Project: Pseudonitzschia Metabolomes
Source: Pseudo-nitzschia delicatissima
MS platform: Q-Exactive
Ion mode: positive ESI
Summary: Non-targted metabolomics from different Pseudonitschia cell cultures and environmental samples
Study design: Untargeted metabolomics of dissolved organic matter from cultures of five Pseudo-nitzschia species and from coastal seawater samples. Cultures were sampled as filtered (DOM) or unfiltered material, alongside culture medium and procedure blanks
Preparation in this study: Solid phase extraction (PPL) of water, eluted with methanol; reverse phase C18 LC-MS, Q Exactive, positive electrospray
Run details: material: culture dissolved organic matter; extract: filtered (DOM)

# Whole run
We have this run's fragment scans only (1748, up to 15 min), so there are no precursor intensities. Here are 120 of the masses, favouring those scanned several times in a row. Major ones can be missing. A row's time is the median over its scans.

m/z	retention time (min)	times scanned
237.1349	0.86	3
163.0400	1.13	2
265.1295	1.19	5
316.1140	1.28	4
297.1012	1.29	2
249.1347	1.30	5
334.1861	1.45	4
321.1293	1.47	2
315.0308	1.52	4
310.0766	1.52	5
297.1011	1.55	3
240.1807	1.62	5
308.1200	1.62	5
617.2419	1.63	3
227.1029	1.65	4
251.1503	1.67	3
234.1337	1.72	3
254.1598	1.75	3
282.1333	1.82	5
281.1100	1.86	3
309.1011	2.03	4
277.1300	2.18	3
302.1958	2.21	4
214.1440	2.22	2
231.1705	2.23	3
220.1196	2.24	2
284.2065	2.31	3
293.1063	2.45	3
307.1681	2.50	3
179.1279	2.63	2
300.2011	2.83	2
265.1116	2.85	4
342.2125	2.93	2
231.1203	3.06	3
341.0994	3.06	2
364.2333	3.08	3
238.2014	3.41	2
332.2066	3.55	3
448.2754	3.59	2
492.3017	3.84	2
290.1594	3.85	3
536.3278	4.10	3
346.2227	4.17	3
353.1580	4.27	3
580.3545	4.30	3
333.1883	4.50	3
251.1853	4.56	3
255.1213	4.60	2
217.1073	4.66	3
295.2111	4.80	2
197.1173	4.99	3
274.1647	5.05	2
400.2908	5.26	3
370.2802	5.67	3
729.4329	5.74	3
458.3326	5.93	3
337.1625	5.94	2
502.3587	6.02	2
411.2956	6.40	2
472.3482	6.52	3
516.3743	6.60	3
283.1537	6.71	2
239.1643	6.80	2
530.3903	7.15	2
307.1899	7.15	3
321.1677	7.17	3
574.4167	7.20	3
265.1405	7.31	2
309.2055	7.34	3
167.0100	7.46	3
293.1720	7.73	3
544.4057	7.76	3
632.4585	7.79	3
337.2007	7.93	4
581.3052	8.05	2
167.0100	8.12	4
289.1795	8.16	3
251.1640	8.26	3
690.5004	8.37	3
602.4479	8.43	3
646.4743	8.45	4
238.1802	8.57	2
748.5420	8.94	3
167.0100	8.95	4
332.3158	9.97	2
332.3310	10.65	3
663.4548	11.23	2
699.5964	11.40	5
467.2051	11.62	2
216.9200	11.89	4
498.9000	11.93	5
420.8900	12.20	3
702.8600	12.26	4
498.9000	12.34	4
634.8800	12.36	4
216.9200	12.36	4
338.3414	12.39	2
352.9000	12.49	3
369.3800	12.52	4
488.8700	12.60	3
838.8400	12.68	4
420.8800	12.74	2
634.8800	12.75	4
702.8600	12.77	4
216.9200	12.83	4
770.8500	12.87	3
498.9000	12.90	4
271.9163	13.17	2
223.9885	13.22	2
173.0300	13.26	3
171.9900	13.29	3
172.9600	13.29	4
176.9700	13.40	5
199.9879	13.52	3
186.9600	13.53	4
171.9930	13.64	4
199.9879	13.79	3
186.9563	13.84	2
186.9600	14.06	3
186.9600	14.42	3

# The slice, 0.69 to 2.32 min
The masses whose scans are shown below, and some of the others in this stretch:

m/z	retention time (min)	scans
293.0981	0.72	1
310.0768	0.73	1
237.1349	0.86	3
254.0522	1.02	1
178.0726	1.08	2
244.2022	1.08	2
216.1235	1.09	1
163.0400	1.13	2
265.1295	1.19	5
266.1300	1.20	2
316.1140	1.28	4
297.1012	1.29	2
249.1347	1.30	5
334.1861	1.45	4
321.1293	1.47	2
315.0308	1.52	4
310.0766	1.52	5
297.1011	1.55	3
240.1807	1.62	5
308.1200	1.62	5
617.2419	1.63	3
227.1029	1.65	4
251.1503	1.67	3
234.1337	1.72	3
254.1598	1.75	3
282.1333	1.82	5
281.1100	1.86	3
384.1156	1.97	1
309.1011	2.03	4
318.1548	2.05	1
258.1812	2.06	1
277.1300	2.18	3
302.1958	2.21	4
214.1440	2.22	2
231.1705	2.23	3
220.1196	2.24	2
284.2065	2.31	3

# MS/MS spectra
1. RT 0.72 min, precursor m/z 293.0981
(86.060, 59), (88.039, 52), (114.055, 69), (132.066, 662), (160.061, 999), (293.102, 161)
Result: EDTA, C10H16N2O8, [M+H]+, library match (level 2). SMILES O=C(O)CN(CCN(CC(=O)O)CC(=O)O)CC(=O)O. Belongs to Carboxylic acids and derivatives.
Assigned peaks: 86.060 C4H8NO+ | 88.039 C3H6NO2+ | 114.055 C5H8NO2+ | 132.066 C5H10NO3+ | 160.061 C6H10NO4+ (*CCN(CC(=O)O)CC(=O)O)

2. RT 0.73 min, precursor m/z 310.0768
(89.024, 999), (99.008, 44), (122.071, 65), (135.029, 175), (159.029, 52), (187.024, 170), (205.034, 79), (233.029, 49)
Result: Tentative composition C10H16NO10+. Confidence 0.61.
Assigned peaks: 89.024 C3H5O3+ | 99.008 C4H3O3+ | 135.029 C4H7O5+ | 159.029 C6H7O5+ | 187.024 C7H7O6+ | 205.034 C7H9O7+ | 233.029 C8H9O8+

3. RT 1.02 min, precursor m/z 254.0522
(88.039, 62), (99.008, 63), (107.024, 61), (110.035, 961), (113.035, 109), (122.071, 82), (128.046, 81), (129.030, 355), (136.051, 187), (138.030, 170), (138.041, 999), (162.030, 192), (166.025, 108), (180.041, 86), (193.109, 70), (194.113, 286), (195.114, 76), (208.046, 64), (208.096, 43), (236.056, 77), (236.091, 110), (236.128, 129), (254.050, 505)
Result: Ion C8H8N5O5+, likely [M+H]+ of C8H7N5O5; structure open. Confidence 1.00. Likely class: Carboxylic acids and derivatives.
Assigned peaks: 99.008 C4H3O3+ | 107.024 C5H3N2O+ | 110.035 C4H4N3O+ | 113.035 C4H5N2O2+ | 122.071 C6H8N3+ | 128.046 C4H6N3O2+ | 129.030 C4H5N2O3+ | 136.051 C6H6N3O+ | 138.030 C5H4N3O2+ | 162.030 C7H4N3O2+ | 166.025 C6H4N3O3+ | 180.041 C7H6N3O3+ | 208.046 C7H6N5O3+ | 254.050 C8H8N5O5+ precursor

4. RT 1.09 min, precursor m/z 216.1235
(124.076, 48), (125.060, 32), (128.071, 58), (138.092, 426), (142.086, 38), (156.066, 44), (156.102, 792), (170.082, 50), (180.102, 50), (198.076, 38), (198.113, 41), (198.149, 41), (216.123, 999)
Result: Ion C10H18NO4+, likely [M+H]+ of C10H17NO4; structure open. Confidence 0.94.
Assigned peaks: 124.076 C7H10NO+ | 125.060 C7H9O2+ | 128.071 C6H10NO2+ | 138.092 C8H12NO+ | 142.086 C7H12NO2+ | 156.066 C7H10NO3+ | 156.102 C8H14NO2+ | 170.082 C8H12NO3+ | 180.102 C10H14NO2+ | 198.113 C10H16NO3+ | 216.123 C10H18NO4+ precursor

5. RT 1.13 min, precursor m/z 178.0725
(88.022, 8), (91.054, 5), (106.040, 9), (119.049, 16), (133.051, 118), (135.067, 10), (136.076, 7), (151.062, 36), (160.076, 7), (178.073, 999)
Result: Ion C7H8N5O+, likely [M+H]+ of C7H7N5O; structure open. Confidence 0.92.
Assigned peaks: 106.040 C5H4N3+ | 133.051 C6H5N4+ | 135.067 C6H7N4+ | 151.062 C6H7N4O+ | 178.073 C7H8N5O+ precursor
Ranked candidates for C7H7N5O [M+H]+: 2-Amino-4-hydroxypteridine, Cc1cnc2[nH]c(=N)nc(O)c2n1, p=0.10 | 2-(methylamino)-1H-pteridin-4-one, CNc1nc(=O)c2nccnc2[nH]1, p=0.05 | none of these, p=0.85

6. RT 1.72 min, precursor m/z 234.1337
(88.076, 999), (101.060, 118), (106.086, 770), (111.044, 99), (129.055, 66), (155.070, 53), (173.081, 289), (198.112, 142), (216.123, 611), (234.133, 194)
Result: Ion C10H20NO5+, likely [M+H]+ of C10H19NO5; structure open. Confidence 0.99.
Assigned peaks: 88.076 C4H10NO+ | 101.060 C5H9O2+ | 106.086 C4H12NO2+ | 111.044 C6H7O2+ | 129.055 C6H9O3+ | 155.070 C8H11O3+ | 173.081 C8H13O4+ | 198.112 C10H16NO3+ | 216.123 C10H18NO4+ | 234.133 C10H20NO5+ precursor
Ranked candidates for C10H19NO5 [M+H]+: O=C(O)CCCCC(=O)OCCNCCO (in silico), p=0.08 | 6-[bis(2-hydroxyethyl)amino]-6-oxohexanoic acid, O=C(O)CCCCC(=O)N(CCO)CCO (in silico), p=0.04 | none of these, p=0.88

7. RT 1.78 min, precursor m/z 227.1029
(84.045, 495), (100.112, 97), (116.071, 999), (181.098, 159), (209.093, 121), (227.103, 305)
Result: Formula C10H14N2O4, ion [M+H]+. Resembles PyroGlu-Pro (OC(=O)C1CCCN1C(=O)C1CCC(=O)N1) but not peak for peak; possibly an isomer. (Organic acids and derivatives / Carboxylic acids and derivatives).
Assigned peaks: 84.045 C4H6NO+ | 116.071 C5H10NO2+ | 181.098 C9H13N2O2+ | 209.093 C10H13N2O3+ | 227.103 C10H15N2O4+ precursor

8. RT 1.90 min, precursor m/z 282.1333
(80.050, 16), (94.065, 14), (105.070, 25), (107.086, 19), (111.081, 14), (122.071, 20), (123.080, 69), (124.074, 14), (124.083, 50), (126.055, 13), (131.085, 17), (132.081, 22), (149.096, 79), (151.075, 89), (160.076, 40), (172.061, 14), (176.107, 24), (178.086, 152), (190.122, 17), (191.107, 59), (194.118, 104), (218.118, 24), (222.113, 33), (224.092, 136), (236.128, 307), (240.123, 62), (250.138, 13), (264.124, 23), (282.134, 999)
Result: Ion C14H20NO5+, likely [M+H]+ of C14H19NO5; structure open. Confidence 0.95. Likely class: Carboxylic acids and derivatives.
Assigned peaks: 80.050 C5H6N+ | 94.065 C6H8N+ | 105.070 C8H9+ | 107.086 C8H11+ | 111.081 C7H11O+ | 123.080 C8H11O+ | 126.055 C6H8NO2+ | 131.085 C10H11+ | 132.081 C9H10N+ | 149.096 C10H13O+ | 151.075 C9H11O2+ | 160.076 C10H10NO+ | 172.061 C7H10NO4+ | 176.107 C11H14NO+ | 178.086 C10H12NO2+ | 190.122 C12H16NO+ | 191.107 C12H15O2+ | 194.118 C11H16NO2+ | 218.118 C13H16NO2+ | 222.113 C12H16NO3+ | 224.092 C11H14NO4+ | 236.128 C13H18NO3+ | 240.123 C12H18NO4+ | 264.124 C14H18NO4+ | 282.134 C14H20NO5+ precursor
Ranked candidates for C14H19NO5 [M+H]+: CC(=O)C=CC=C(C)C1CNC(C(=O)O)C1CC(=O)O (in silico), p=0.22 | none of these, p=0.78

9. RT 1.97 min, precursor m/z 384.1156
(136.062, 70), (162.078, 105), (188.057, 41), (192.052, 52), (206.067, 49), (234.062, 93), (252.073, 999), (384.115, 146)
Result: [M+H]+, C14H17N5O8, O=C(O)CC(Nc1ncnc2c1ncn2C1OC(CO)C(O)C1O)C(=O)O, S-N6-succinyladenosine [level 2]. Belongs to Purine nucleosides.
Assigned peaks: 136.062 C5H6N5+ protonated adenine | 162.078 C7H8N5+ | 188.057 C8H6N5O+ | 192.052 C7H6N5O2+ | 206.067 C8H8N5O2+ | 234.062 C9H8N5O3+ | 252.073 C9H10N5O4+ (*n1cnc2c(NC(CC(=O)O)C(=O)O)ncnc21) | 384.115 C14H18N5O8+ precursor

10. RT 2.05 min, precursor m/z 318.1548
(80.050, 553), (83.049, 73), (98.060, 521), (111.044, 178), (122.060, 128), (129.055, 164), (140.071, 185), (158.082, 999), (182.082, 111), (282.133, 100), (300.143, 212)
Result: Composition C14H24NO7+; not identified further. Confidence 1.00.
Assigned peaks: 80.050 C5H6N+ | 83.049 C5H7O+ | 98.060 C5H8NO+ | 111.044 C6H7O2+ | 122.060 C7H8NO+ | 129.055 C6H9O3+ | 140.071 C7H10NO2+ | 158.082 C7H12NO3+ | 182.082 C9H12NO3+ | 282.133 C14H20NO5+

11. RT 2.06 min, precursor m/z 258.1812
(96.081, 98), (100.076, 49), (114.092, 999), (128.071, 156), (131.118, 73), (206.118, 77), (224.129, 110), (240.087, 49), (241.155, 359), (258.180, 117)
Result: Ion C12H24N3O3+, likely [M+H]+ of C12H23N3O3; structure open. Confidence 0.97. Likely class: Fatty Acyls.
Assigned peaks: 96.081 C6H10N+ | 100.076 C5H10NO+ | 114.092 C6H12NO+ | 128.071 C6H10NO2+ | 131.118 C6H15N2O+ | 241.155 C12H21N2O3+ | 258.180 C12H24N3O3+ precursor
Ranked candidates for C12H23N3O3 [M+H]+: NC(=O)CCCCCNC(=O)CCCCC(N)=O (in silico), p=0.18 | none of these, p=0.82

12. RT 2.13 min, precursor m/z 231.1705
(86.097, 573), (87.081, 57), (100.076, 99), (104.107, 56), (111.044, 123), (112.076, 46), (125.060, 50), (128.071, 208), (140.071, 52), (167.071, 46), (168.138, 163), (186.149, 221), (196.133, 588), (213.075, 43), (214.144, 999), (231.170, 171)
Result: Ion C11H23N2O3+, likely [M+H]+ of C11H22N2O3; structure open. Confidence 0.72. Likely class: Fatty Acyls.
Assigned peaks: 86.097 C5H12N+ | 87.081 C5H11O+ | 100.076 C5H10NO+ | 104.107 C5H14NO+ | 111.044 C6H7O2+ | 112.076 C6H10NO+ | 125.060 C7H9O2+ | 128.071 C6H10NO2+ | 168.138 C10H18NO+ | 186.149 C10H20NO2+ | 196.133 C11H18NO2+ | 214.144 C11H20NO3+ | 231.170 C11H23N2O3+ precursor
Ranked candidates for C11H22N2O3 [M+H]+: NC(=O)CCCCC(=O)NCCCCCO (in silico), p=0.14 | none of these, p=0.86

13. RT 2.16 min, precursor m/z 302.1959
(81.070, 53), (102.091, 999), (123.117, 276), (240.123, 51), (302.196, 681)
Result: Ion C15H28NO5+, likely [M+H]+ of C15H27NO5; structure open. Confidence 0.99.
Assigned peaks: 81.070 C6H9+ | 102.091 C5H12NO+ | 123.117 C9H15+ | 240.123 C12H18NO4+ | 302.196 C15H28NO5+ precursor
Ranked candidates for C15H27NO5 [M+H]+: CC1(C)CC(OC(=O)CCC(=O)O)CC(C)(C)N1CCO, p=0.60 | CC1(C)CC(O)CC(C)(C)N1CCOC(=O)CCC(=O)O, p=0.05 | CCON1C(C)(C)CC(OC(=O)CCC(=O)O)CC1(C)C, p=0.04 | CC(O)N1C(C)(C)CC(OC(=O)CCC(=O)O)CC1(C)C, p=0.03 | none of these, p=0.28

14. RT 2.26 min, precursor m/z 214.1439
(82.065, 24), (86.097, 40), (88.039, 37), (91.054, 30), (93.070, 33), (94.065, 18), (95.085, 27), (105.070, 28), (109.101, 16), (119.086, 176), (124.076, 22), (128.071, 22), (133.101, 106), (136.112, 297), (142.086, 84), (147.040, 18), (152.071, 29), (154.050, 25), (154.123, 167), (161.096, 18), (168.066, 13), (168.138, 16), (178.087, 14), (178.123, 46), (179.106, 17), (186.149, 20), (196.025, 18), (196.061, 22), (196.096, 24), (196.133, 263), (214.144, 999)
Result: Comes out with scan 12, and together they fit one molecule, C11H22N2O3, as [M+H]+ there and [M+H-NH3]+ here. That would make the ion C11H20NO3+.
Assigned peaks: 82.065 C5H8N+ | 86.097 C5H12N+ | 88.039 C3H6NO2+ | 91.054 C7H7+ | 93.070 C7H9+ | 94.065 C6H8N+ | 95.085 C7H11+ | 105.070 C8H9+ | 109.101 C8H13+ | 119.086 C9H11+ | 124.076 C7H10NO+ | 128.071 C6H10NO2+ | 133.101 C10H13+ | 136.112 C9H14N+ | 142.086 C7H12NO2+ | 152.071 C8H10NO2+ | 154.123 C9H16NO+ | 161.096 C11H13O+ | 168.138 C10H18NO+ | 178.123 C11H16NO+ | 179.106 C11H15O2+ | 186.149 C10H20NO2+ | 196.133 C11H18NO2+ | 214.144 C11H20NO3+ precursor

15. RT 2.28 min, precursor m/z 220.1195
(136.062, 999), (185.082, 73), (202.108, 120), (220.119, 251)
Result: Best structure, with high confidence: Zeatin, CC(=CCNc1nc[nH]c2ncnc1-2)CO (C10H13N5O, [M+H]+). Confidence 0.93. Likely class: Imidazopyrimidines.
Assigned peaks: 136.062 C5H6N5+ protonated adenine | 185.082 C10H9N4+ | 202.108 C10H12N5+ | 220.119 C10H14N5O+ precursor
Ranked candidates for C10H13N5O [M+H]+: Zeatin, CC(=CCNc1nc[nH]c2ncnc1-2)CO, p=0.93 | none of these, p=0.07

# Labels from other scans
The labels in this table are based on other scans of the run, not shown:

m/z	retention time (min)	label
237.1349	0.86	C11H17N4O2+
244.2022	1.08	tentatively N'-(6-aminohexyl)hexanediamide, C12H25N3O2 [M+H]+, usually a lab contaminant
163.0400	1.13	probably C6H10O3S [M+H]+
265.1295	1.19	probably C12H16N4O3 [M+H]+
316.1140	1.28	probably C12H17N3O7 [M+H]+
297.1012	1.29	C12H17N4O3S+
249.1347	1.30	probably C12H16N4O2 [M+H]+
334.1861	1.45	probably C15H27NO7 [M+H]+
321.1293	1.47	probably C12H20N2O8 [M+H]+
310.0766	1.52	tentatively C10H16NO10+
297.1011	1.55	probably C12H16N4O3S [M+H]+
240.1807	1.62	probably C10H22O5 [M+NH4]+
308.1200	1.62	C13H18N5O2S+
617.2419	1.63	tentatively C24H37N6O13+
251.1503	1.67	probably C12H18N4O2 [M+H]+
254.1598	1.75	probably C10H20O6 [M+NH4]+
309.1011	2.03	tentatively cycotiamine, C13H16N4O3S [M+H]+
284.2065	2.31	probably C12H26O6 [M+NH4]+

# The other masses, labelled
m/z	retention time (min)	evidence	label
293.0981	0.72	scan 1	putatively EDTA, C10H16N2O8 [M+H]+, usually a lab contaminant
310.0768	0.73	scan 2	tentatively C10H16NO10+
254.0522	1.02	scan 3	probably C8H7N5O5 [M+H]+
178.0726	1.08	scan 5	probably C7H7N5O [M+H]+
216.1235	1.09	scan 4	probably C10H17NO4 [M+H]+
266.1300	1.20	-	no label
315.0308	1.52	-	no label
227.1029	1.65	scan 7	tentatively PyroGlu-Pro or an isomer, C10H14N2O4 [M+H]+
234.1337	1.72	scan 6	probably C10H19NO5 [M+H]+
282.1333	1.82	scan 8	probably C14H19NO5 [M+H]+
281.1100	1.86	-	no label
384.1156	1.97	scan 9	putatively S-N6-succinyladenosine, C14H17N5O8 [M+H]+
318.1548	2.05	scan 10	C14H24NO7+
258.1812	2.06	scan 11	probably C12H23N3O3 [M+H]+
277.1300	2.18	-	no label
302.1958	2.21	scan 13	probably C15H27NO5 [M+H]+
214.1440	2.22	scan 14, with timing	probably [M+H-NH3]+ of the molecule that gives 231.1705 (C11H22N2O3)
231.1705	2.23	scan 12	probably C11H22N2O3 [M+H]+
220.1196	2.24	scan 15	Zeatin, C10H13N5O [M+H]+

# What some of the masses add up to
- At 2.23 min, 2 masses probably come from one molecule, C11H22N2O3: 231.1705 [M+H]+ and 214.1440 [M+H-NH3]+.